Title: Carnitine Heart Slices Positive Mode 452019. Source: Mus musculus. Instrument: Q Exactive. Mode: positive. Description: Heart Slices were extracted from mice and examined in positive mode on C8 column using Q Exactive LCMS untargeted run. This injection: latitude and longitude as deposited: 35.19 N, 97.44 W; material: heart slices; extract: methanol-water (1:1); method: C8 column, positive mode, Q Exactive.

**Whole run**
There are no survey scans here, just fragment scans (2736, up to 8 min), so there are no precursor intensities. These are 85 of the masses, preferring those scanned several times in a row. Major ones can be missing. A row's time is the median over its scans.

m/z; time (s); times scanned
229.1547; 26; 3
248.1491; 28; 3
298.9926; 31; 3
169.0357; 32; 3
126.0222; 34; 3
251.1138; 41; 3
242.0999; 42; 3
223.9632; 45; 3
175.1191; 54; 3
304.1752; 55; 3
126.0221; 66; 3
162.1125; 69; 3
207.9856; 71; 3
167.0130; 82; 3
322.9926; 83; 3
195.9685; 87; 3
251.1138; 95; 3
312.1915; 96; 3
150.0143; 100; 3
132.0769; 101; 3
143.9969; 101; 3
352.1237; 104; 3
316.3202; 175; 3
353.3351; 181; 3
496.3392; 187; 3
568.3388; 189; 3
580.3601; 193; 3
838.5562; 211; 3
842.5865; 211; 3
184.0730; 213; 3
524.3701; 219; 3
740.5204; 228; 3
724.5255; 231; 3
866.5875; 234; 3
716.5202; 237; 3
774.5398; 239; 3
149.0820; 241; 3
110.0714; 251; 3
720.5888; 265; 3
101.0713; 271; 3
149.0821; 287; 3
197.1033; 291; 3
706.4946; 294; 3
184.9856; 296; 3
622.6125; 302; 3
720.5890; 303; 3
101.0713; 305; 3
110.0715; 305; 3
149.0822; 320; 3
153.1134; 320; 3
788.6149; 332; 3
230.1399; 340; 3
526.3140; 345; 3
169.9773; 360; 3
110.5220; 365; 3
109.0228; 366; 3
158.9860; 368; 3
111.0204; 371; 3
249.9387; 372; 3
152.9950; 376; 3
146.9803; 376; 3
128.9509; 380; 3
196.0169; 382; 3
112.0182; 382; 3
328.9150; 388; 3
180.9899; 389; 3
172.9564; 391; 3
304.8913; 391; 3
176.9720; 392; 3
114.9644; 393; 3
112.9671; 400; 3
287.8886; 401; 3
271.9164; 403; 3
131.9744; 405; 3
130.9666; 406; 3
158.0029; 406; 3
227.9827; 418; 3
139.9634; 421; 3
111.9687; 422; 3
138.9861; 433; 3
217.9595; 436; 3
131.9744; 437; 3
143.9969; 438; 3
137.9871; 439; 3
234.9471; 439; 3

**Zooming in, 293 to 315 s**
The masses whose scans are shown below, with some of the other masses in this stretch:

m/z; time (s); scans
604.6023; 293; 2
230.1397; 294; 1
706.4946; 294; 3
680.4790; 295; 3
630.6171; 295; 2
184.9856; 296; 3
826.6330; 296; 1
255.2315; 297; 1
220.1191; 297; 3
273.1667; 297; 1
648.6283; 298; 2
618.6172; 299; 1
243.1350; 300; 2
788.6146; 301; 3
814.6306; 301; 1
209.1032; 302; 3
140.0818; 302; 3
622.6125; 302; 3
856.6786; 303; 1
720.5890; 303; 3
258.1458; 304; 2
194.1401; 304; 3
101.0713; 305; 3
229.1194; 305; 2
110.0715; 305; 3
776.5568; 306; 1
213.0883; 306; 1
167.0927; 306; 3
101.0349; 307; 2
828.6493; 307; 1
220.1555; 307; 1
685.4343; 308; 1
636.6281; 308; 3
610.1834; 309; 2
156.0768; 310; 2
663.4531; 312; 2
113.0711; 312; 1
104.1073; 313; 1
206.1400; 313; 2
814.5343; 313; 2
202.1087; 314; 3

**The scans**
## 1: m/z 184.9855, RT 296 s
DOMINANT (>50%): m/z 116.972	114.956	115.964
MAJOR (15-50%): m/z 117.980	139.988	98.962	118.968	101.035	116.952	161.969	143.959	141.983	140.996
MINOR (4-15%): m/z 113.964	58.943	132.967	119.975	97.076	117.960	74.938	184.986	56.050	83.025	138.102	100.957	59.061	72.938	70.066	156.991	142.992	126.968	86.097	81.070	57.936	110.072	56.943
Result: Reads as inorganic or metal-containing ion. (p = 0.80)

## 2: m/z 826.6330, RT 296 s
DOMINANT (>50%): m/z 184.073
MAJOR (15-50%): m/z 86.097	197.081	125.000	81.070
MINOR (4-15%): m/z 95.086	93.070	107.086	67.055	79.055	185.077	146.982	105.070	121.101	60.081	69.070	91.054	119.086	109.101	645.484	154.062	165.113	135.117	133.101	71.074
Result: By mass alone: 121.101 C9H13+, 119.086 C9H11+, 109.101 C8H13+, 107.086 C8H11+, 105.070 C8H9+, 95.086 C7H11+, 93.070 C7H9+, 91.054 C7H7+, 86.097 C5H12N+, 81.070 C6H9+, 79.055 C6H7+, 69.070 C5H9+, 67.055 C5H7+, 60.081 C3H10N+. No formula scored well. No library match.

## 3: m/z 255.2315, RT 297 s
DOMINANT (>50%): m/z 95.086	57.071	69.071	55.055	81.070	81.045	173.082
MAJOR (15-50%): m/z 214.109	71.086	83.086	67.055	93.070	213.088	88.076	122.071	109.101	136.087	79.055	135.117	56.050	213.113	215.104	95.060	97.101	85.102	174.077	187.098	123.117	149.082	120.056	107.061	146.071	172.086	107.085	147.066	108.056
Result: Likely formula C16H30O2 ([M+H]+, ion C16H31O2+). (p = 0.70).
Peak formulas, by exact mass: 55.055 = C4H7+; 57.071 = C4H9+ (loss of C12H22O2); 67.055 = C5H7+ (loss of C11H24O2); 69.071 = C5H9+ (loss of C11H22O2); 71.086 = C5H11+ (loss of C11H20O2); 79.055 = C6H7+; 81.070 = C6H9+ (loss of C10H22O2); 83.086 = C6H11+ (loss of C10H20O2); 85.102 = C6H13+ (loss of C10H18O2); 93.070 = C7H9+; 95.086 = C7H11+ (loss of C9H20O2); 97.101 = C7H13+ (loss of C9H18O2); 107.085 = C8H11+; 109.101 = C8H13+ (loss of C8H18O2); 123.117 = C9H15+ (loss of C7H16O2); 135.117 = C10H15+

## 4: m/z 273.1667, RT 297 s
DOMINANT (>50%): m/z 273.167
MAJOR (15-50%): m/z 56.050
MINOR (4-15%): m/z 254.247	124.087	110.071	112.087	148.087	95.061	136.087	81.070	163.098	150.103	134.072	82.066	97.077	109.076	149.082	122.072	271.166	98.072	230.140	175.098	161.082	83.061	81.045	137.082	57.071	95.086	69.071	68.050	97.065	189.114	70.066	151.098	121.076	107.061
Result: By mass alone: 150.103 C8H12N3+, 136.087 C7H10N3+, 124.087 C6H10N3+, 122.072 C6H8N3+, 121.076 C7H9N2+, 110.071 C5H8N3+, 95.086 C7H11+, 81.070 C6H9+, 70.066 C4H8N+, 69.071 C5H9+, 68.050 C4H6N+, 57.071 C4H9+, 56.050 C3H6N+. No formula scored well. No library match.

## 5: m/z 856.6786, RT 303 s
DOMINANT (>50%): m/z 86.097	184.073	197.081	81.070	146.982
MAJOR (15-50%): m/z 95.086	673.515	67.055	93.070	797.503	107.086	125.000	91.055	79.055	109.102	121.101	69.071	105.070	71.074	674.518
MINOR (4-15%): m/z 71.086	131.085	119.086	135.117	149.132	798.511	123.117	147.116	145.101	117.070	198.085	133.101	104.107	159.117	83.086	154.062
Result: By mass alone: 159.117 C12H15+, 149.132 C11H17+, 147.116 C11H15+, 145.101 C11H13+, 135.117 C10H15+, 133.101 C10H13+, 131.085 C10H11+, 123.117 C9H15+, 121.101 C9H13+, 119.086 C9H11+, 117.070 C9H9+, 109.102 C8H13+, 107.086 C8H11+, 105.070 C8H9+, 104.107 C5H14NO+, 95.086 C7H11+, 93.070 C7H9+, 91.055 C7H7+, 86.097 C5H12N+, 83.086 C6H11+, 81.070 C6H9+, 79.055 C6H7+, 71.086 C5H11+, 69.071 C5H9+, 67.055 C5H7+. No formula scored well. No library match.

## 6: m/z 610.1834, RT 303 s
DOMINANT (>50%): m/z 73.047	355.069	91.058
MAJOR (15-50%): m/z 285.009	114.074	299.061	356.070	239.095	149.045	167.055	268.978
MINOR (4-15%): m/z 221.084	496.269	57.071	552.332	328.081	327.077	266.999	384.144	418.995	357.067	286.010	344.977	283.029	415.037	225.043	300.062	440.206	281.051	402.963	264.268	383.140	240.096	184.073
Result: Reads as siloxane background ion. (p = 0.95)

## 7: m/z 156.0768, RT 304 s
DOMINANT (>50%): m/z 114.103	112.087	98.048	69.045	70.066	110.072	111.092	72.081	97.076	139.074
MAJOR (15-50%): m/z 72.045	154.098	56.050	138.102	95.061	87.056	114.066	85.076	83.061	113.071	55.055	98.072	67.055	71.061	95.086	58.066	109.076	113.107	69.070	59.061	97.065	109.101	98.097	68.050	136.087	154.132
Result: The ion is C6H10N3O2+. (p = 0.94).
Peak formulas, by exact mass: 55.055 = C4H7+ (loss of C2H3N3O2); 56.050 = C3H6N+ (loss of C3H4N2O2); 58.066 = C3H8N+ (loss of C3H2N2O2); 59.061 = C2H7N2+ (loss of C4H3NO2); 67.055 = C5H7+ (loss of CH3N3O2); 68.050 = C4H6N+ (loss of C2H4N2O2); 69.045 = C3H5N2+ (loss of C3H5NO2); 69.070 = C5H9+ (loss of CHN3O2); 70.066 = C4H8N+ (loss of C2H2N2O2); 71.061 = C3H7N2+ (loss of C3H3NO2); 72.045 = C3H6NO+ (loss of C3H4N2O); 72.081 = C4H10N+ (loss of C2N2O2); 83.061 = C4H7N2+ (loss of C2H3NO2); 85.076 = C4H9N2+ (loss of C2HNO2); 87.056 = C3H7N2O+ (loss of C3H3NO); 95.061 = C5H7N2+ (loss of CH3NO2); 97.076 = C5H9N2+ (loss of CHNO2); 98.072 = C4H8N3+ (loss of C2H2O2); 110.072 = C5H8N3+ (loss of CH2O2); 112.087 = C5H10N3+ (loss of CO2); 113.071 = C5H9N2O+ (loss of HNCO); 114.066 = C4H8N3O+ (loss of C2H2O); 139.074 = C6H9N3O+•

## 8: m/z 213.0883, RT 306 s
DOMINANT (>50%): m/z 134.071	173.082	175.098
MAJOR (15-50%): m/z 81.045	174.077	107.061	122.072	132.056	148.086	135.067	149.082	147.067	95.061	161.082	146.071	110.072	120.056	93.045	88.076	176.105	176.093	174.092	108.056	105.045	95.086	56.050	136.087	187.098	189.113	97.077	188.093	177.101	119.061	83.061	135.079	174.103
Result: By mass alone: 174.103 C10H12N3+, 146.071 C8H8N3+, 136.087 C7H10N3+, 134.071 C7H8N3+, 132.056 C7H6N3+, 119.061 C7H7N2+, 108.056 C5H6N3+, 107.061 C6H7N2+, 105.045 C6H5N2+, 97.077 C5H9N2+, 95.086 C7H11+, 95.061 C5H7N2+, 93.045 C5H5N2+, 88.076 C4H10NO+, 83.061 C4H7N2+, 81.045 C4H5N2+, 56.050 C3H6N+. No formula scored well. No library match.

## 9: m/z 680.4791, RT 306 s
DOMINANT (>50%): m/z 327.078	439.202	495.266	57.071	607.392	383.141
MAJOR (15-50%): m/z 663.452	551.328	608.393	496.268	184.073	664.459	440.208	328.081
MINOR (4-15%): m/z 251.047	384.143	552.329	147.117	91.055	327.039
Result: Likely Tris(2,4-di-tert-butylphenyl)phosphate, CC(C)(C)c1ccc(OP(=O)(Oc2ccc(C(C)(C)C)cc2C(C)(C)C)Oc2ccc(C(C)(C)C)cc2C(C)(C)C)c(C(C)(C)C)c1 (C42H63O4P, [M+NH4]+). (p = 0.72).
Possible structures for C42H63O4P [M+NH4]+ (probability): 72% Tris(2,4-di-tert-butylphenyl)phosphate, CC(C)(C)c1ccc(OP(=O)(Oc2ccc(C(C)(C)C)cc2C(C)(C)C)Oc2ccc(C(C)(C)C)cc2C(C)(C)C)c(C(C)(C)C)c1; 28% not listed
Peak formulas, by exact mass: 57.071 = C4H9+ from *C(C)(C)C; 91.055 = C7H7+; 147.117 = C11H15+; 184.073 = C5H15NO4P+; 251.047 = C12H12O4P+; 327.078 = C18H16O4P+; 383.141 = C22H24O4P+; 439.202 = C26H32O4P+; 495.266 = C30H40O4P+ (loss of C12H27N); 551.328 = C34H48O4P+ (loss of C8H19N); 607.392 = C38H56O4P+ (loss of C4H11N)

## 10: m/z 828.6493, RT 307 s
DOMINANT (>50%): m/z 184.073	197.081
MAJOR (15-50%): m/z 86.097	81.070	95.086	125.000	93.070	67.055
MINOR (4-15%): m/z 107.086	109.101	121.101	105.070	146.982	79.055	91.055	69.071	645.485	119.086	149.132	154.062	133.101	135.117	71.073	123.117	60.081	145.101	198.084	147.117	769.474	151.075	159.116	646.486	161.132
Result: Likely formula C47H90NO8P ([M+H]+, ion C47H91NO8P+). A better scan would help confirm this. (p = 0.83).
Peak formulas, by exact mass: 60.081 = C3H10N+; 67.055 = C5H7+; 69.071 = C5H9+; 79.055 = C6H7+; 81.070 = C6H9+; 86.097 = C5H12N+; 91.055 = C7H7+; 93.070 = C7H9+; 95.086 = C7H11+; 105.070 = C8H9+; 107.086 = C8H11+; 109.101 = C8H13+; 119.086 = C9H11+; 121.101 = C9H13+; 123.117 = C9H15+; 125.000 = C2H6O4P+; 133.101 = C10H13+; 135.117 = C10H15+; 145.101 = C11H13+; 147.117 = C11H15+; 149.132 = C11H17+; 151.075 = C9H11O2+; 154.062 = C4H13NO3P+; 159.116 = C12H15+; 161.132 = C12H17+; 184.073 = C5H15NO4P+; 197.081 = C10H13O4+; 645.485 = C36H70O7P+ (loss of C11H21NO)

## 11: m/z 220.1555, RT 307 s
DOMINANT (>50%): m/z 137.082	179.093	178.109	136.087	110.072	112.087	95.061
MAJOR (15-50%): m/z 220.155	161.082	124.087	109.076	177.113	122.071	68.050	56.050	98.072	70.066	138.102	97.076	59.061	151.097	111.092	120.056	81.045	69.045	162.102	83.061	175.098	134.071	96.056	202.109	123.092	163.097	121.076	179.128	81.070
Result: Tentative composition C11H18N5+. (p = 0.52).
Peak formulas, by exact mass: 56.050 = C3H6N+ (loss of C8H12N4); 59.061 = C2H7N2+ (loss of C9H11N3); 68.050 = C4H6N+ (loss of C7H12N4); 69.045 = C3H5N2+ (loss of C8H13N3); 70.066 = C4H8N+ (loss of C7H10N4); 81.045 = C4H5N2+ (loss of C7H13N3); 81.070 = C6H9+ (loss of C5H9N5); 83.061 = C4H7N2+ (loss of C7H11N3); 95.061 = C5H7N2+ (loss of C6H11N3); 96.056 = C4H6N3+ (loss of C7H12N2); 97.076 = C5H9N2+ (loss of C6H9N3); 98.072 = C4H8N3+ (loss of C7H10N2); 109.076 = C6H9N2+ (loss of C5H9N3); 110.072 = C5H8N3+ (loss of C6H10N2); 111.092 = C6H11N2+ (loss of C5H7N3); 112.087 = C5H10N3+ (loss of C6H8N2); 120.056 = C6H6N3+ (loss of C5H12N2); 121.076 = C7H9N2+ (loss of C4H9N3); 122.071 = C6H8N3+ (loss of C5H10N2); 123.092 = C7H11N2+ (loss of C4H7N3); 124.087 = C6H10N3+ (loss of C5H8N2); 134.071 = C7H8N3+ (loss of C4H10N2); 136.087 = C7H10N3+ (loss of C4H8N2); 137.082 = C6H9N4+ (loss of C5H9N); 138.102 = C7H12N3+ (loss of C4H6N2); 151.097 = C7H11N4+ (loss of C4H7N); 161.082 = C8H9N4+ (loss of C3H9N); 163.097 = C8H11N4+ (loss of C3H7N); 175.098 = C9H11N4+ (loss of C2H7N); 178.109 = C8H12N5+ (loss of C3H6); 220.155 = C11H18N5+ (precursor)

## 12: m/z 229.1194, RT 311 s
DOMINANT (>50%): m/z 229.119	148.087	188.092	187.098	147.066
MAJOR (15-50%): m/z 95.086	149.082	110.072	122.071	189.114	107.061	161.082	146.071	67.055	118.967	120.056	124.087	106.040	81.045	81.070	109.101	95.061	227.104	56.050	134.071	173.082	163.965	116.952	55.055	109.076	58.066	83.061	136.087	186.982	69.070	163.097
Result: Tentative composition C13H18NaO2+. This ion alone may not settle the call.

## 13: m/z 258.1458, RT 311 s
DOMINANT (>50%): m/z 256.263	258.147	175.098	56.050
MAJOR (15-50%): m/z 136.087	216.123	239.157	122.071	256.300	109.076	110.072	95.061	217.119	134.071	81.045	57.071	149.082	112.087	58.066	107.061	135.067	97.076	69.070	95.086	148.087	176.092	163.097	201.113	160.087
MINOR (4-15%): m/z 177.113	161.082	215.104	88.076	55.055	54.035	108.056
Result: Tentative composition C12H16N7+. This ion alone may not settle the call. (p = 0.77).
Peak formulas, by exact mass: 54.035 = C3H4N+; 55.055 = C4H7+; 56.050 = C3H6N+; 57.071 = C4H9+; 58.066 = C3H8N+; 69.070 = C5H9+ (loss of C7H7N7); 81.045 = C4H5N2+ (loss of C8H11N5); 95.061 = C5H7N2+ (loss of C7H9N5); 95.086 = C7H11+ (loss of C5H5N7); 97.076 = C5H9N2+ (loss of C7H7N5); 107.061 = C6H7N2+ (loss of C6H9N5); 108.056 = C5H6N3+ (loss of C7H10N4); 109.076 = C6H9N2+ (loss of C6H7N5); 110.072 = C5H8N3+ (loss of C7H8N4); 112.087 = C5H10N3+ (loss of C7H6N4); 122.071 = C6H8N3+ (loss of C6H8N4); 134.071 = C7H8N3+ (loss of C5H8N4); 135.067 = C6H7N4+ (loss of C6H9N3); 136.087 = C7H10N3+ (loss of C5H6N4); 148.087 = C8H10N3+ (loss of C4H6N4); 149.082 = C7H9N4+ (loss of C5H7N3); 160.087 = C9H10N3+ (loss of C3H6N4); 161.082 = C8H9N4+ (loss of C4H7N3); 163.097 = C8H11N4+ (loss of C4H5N3); 175.098 = C9H11N4+ (loss of C3H5N3); 201.113 = C11H13N4+ (loss of CH3N3); 215.104 = C10H11N6+ (loss of C2H5N); 258.147 = C12H16N7+ (precursor)

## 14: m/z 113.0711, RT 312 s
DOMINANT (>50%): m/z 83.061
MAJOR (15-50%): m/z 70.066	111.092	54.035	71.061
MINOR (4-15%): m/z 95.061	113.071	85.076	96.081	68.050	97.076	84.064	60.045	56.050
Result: Likely formula C5H8N2O ([M+H]+, ion C5H9N2O+). (p = 0.74).
Possible structures for C5H8N2O [M+H]+ (probability): 5% 2H-pyrimidin-1-ylmethanol, OCN1C=CC=NC1; 5% 3-(2-oxoethylamino)propanenitrile, N#CCCNCC=O; 90% not listed
Peak formulas, by exact mass: 54.035 = C3H4N+ (loss of C2H5NO); 56.050 = C3H6N+ (loss of C2H3NO); 60.045 = C2H6NO+ (loss of C3H3N); 68.050 = C4H6N+ (loss of CH3NO); 70.066 = C4H8N+ (loss of HNCO); 71.061 = C3H7N2+ (loss of C2H2O); 83.061 = C4H7N2+ (loss of CH2O); 85.076 = C4H9N2+ (loss of CO); 95.061 = C5H7N2+ (loss of H2O); 113.071 = C5H9N2O+ (precursor)

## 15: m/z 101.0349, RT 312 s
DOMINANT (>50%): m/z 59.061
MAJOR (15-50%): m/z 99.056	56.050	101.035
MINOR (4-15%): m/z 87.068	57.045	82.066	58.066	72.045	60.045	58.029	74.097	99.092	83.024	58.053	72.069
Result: Likely formula C3H4N2O2 ([M+H]+, ion C3H5N2O2+). Much of the strong signal is not assigned to this ion.

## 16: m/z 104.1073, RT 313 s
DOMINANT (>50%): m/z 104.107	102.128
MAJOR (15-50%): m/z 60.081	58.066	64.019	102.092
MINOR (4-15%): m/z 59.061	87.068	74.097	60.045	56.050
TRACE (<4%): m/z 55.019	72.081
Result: Tentative composition C5H14NO+.

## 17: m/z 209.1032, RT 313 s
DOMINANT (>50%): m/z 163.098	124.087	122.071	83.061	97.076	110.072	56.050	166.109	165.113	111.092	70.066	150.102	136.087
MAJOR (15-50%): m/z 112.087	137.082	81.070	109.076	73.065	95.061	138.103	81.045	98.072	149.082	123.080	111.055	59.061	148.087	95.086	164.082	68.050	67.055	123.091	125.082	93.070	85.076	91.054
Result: Tentative composition C9H13N4O2+. (p = 0.88).
Peak formulas, by exact mass: 56.050 = C3H6N+ (loss of C6H7N3O2); 59.061 = C2H7N2+ (loss of C7H6N2O2); 67.055 = C5H7+ (loss of C4H6N4O2); 68.050 = C4H6N+ (loss of C5H7N3O2); 70.066 = C4H8N+ (loss of C5H5N3O2); 73.065 = C4H9O+ (loss of C5H4N4O); 81.045 = C4H5N2+ (loss of C5H8N2O2); 81.070 = C6H9+ (loss of C3H4N4O2); 83.061 = C4H7N2+ (loss of C5H6N2O2); 85.076 = C4H9N2+ (loss of C5H4N2O2); 91.054 = C7H7+ (loss of C2H6N4O2); 93.070 = C7H9+ (loss of C2H4N4O2); 95.061 = C5H7N2+ (loss of C4H6N2O2); 95.086 = C7H11+ (loss of C2H2N4O2); 97.076 = C5H9N2+ (loss of C4H4N2O2); 98.072 = C4H8N3+ (loss of C5H5NO2); 109.076 = C6H9N2+ (loss of C3H4N2O2); 110.072 = C5H8N3+ (loss of C4H5NO2); 111.055 = C5H7N2O+ (loss of C4H6N2O); 111.092 = C6H11N2+ (loss of C3H2N2O2); 112.087 = C5H10N3+ (loss of C4H3NO2); 122.071 = C6H8N3+ (loss of C3H5NO2); 123.091 = C7H11N2+ (loss of C2H2N2O2); 124.087 = C6H10N3+ (loss of C3H3NO2); 125.082 = C5H9N4+ (loss of C4H4O2); 136.087 = C7H10N3+ (loss of C2H3NO2); 137.082 = C6H9N4+ (loss of C3H4O2); 138.103 = C7H12N3+ (loss of C2HNO2); 148.087 = C8H10N3+ (loss of CH3NO2); 149.082 = C7H9N4+ (loss of C2H4O2); 150.102 = C8H12N3+ (loss of CHNO2); 163.098 = C8H11N4+ (loss of CH2O2); 164.082 = C8H10N3O+ (loss of CH3NO); 165.113 = C8H13N4+ (loss of CO2)

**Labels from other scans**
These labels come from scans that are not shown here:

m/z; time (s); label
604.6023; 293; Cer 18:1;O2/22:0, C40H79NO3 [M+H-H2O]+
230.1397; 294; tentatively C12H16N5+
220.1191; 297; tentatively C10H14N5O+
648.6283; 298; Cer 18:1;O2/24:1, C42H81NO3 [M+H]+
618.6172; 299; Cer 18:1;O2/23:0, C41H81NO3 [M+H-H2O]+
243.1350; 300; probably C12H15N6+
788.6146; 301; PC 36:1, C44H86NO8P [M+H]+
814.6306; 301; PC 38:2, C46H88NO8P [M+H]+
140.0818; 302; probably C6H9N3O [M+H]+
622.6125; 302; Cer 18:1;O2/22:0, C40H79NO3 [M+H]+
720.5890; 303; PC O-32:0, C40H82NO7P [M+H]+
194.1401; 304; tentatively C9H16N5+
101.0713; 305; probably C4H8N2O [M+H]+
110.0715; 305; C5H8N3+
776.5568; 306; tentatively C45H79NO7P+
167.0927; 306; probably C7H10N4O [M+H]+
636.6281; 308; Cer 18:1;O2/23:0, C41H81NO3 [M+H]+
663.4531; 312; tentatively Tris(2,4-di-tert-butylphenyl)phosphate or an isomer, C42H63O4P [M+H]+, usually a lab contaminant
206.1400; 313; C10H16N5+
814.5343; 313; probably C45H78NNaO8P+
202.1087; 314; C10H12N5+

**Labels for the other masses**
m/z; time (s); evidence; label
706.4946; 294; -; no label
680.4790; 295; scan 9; likely Tris(2,4-di-tert-butylphenyl)phosphate, C42H63O4P [M+NH4]+, usually a lab contaminant
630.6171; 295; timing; probably [M+H-H2O]+ of the molecule that gives 648.6283 (Cer 18:1;O2/24:1)
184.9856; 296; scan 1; probably an inorganic or metal-containing ion
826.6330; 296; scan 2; no label
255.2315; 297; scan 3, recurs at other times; probably C16H30O2 [M+H]+ (perhaps background, or a peak's tail)
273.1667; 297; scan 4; no label
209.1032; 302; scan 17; tentatively C9H13N4O2+
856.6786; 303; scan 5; no label
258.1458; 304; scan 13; tentatively C12H16N7+
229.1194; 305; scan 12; tentatively C13H18NaO2+
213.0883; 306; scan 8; no label
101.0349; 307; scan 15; probably C3H4N2O2 [M+H]+ (the spectrum may be mixed)
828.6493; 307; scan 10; probably C47H90NO8P [M+H]+
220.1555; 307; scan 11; tentatively C11H18N5+
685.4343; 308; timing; probably [M+Na]+ of the molecule that gives 663.4531 (tentatively Tris(2,4-di-tert-butylphenyl)phosphate or an isomer), usually a lab contaminant
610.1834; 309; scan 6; probably a siloxane background ion
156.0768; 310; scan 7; C6H10N3O2+
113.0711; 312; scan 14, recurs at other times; probably C5H8N2O [M+H]+ (perhaps background, or a peak's tail)
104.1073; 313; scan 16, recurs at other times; tentatively C5H14NO+ (perhaps background, or a peak's tail)

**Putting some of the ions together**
- At 298 s, 2 masses probably come from one molecule, Cer 18:1;O2/24:1 (C42H81NO3): 648.6283 [M+H]+ and 630.6171 [M+H-H2O]+.
- At 312 s, 2 masses probably come from one molecule, tentatively Tris(2,4-di-tert-butylphenyl)phosphate or an isomer (C42H63O4P), usually a lab contaminant: 663.4531 [M+H]+ and 685.4343 [M+Na]+.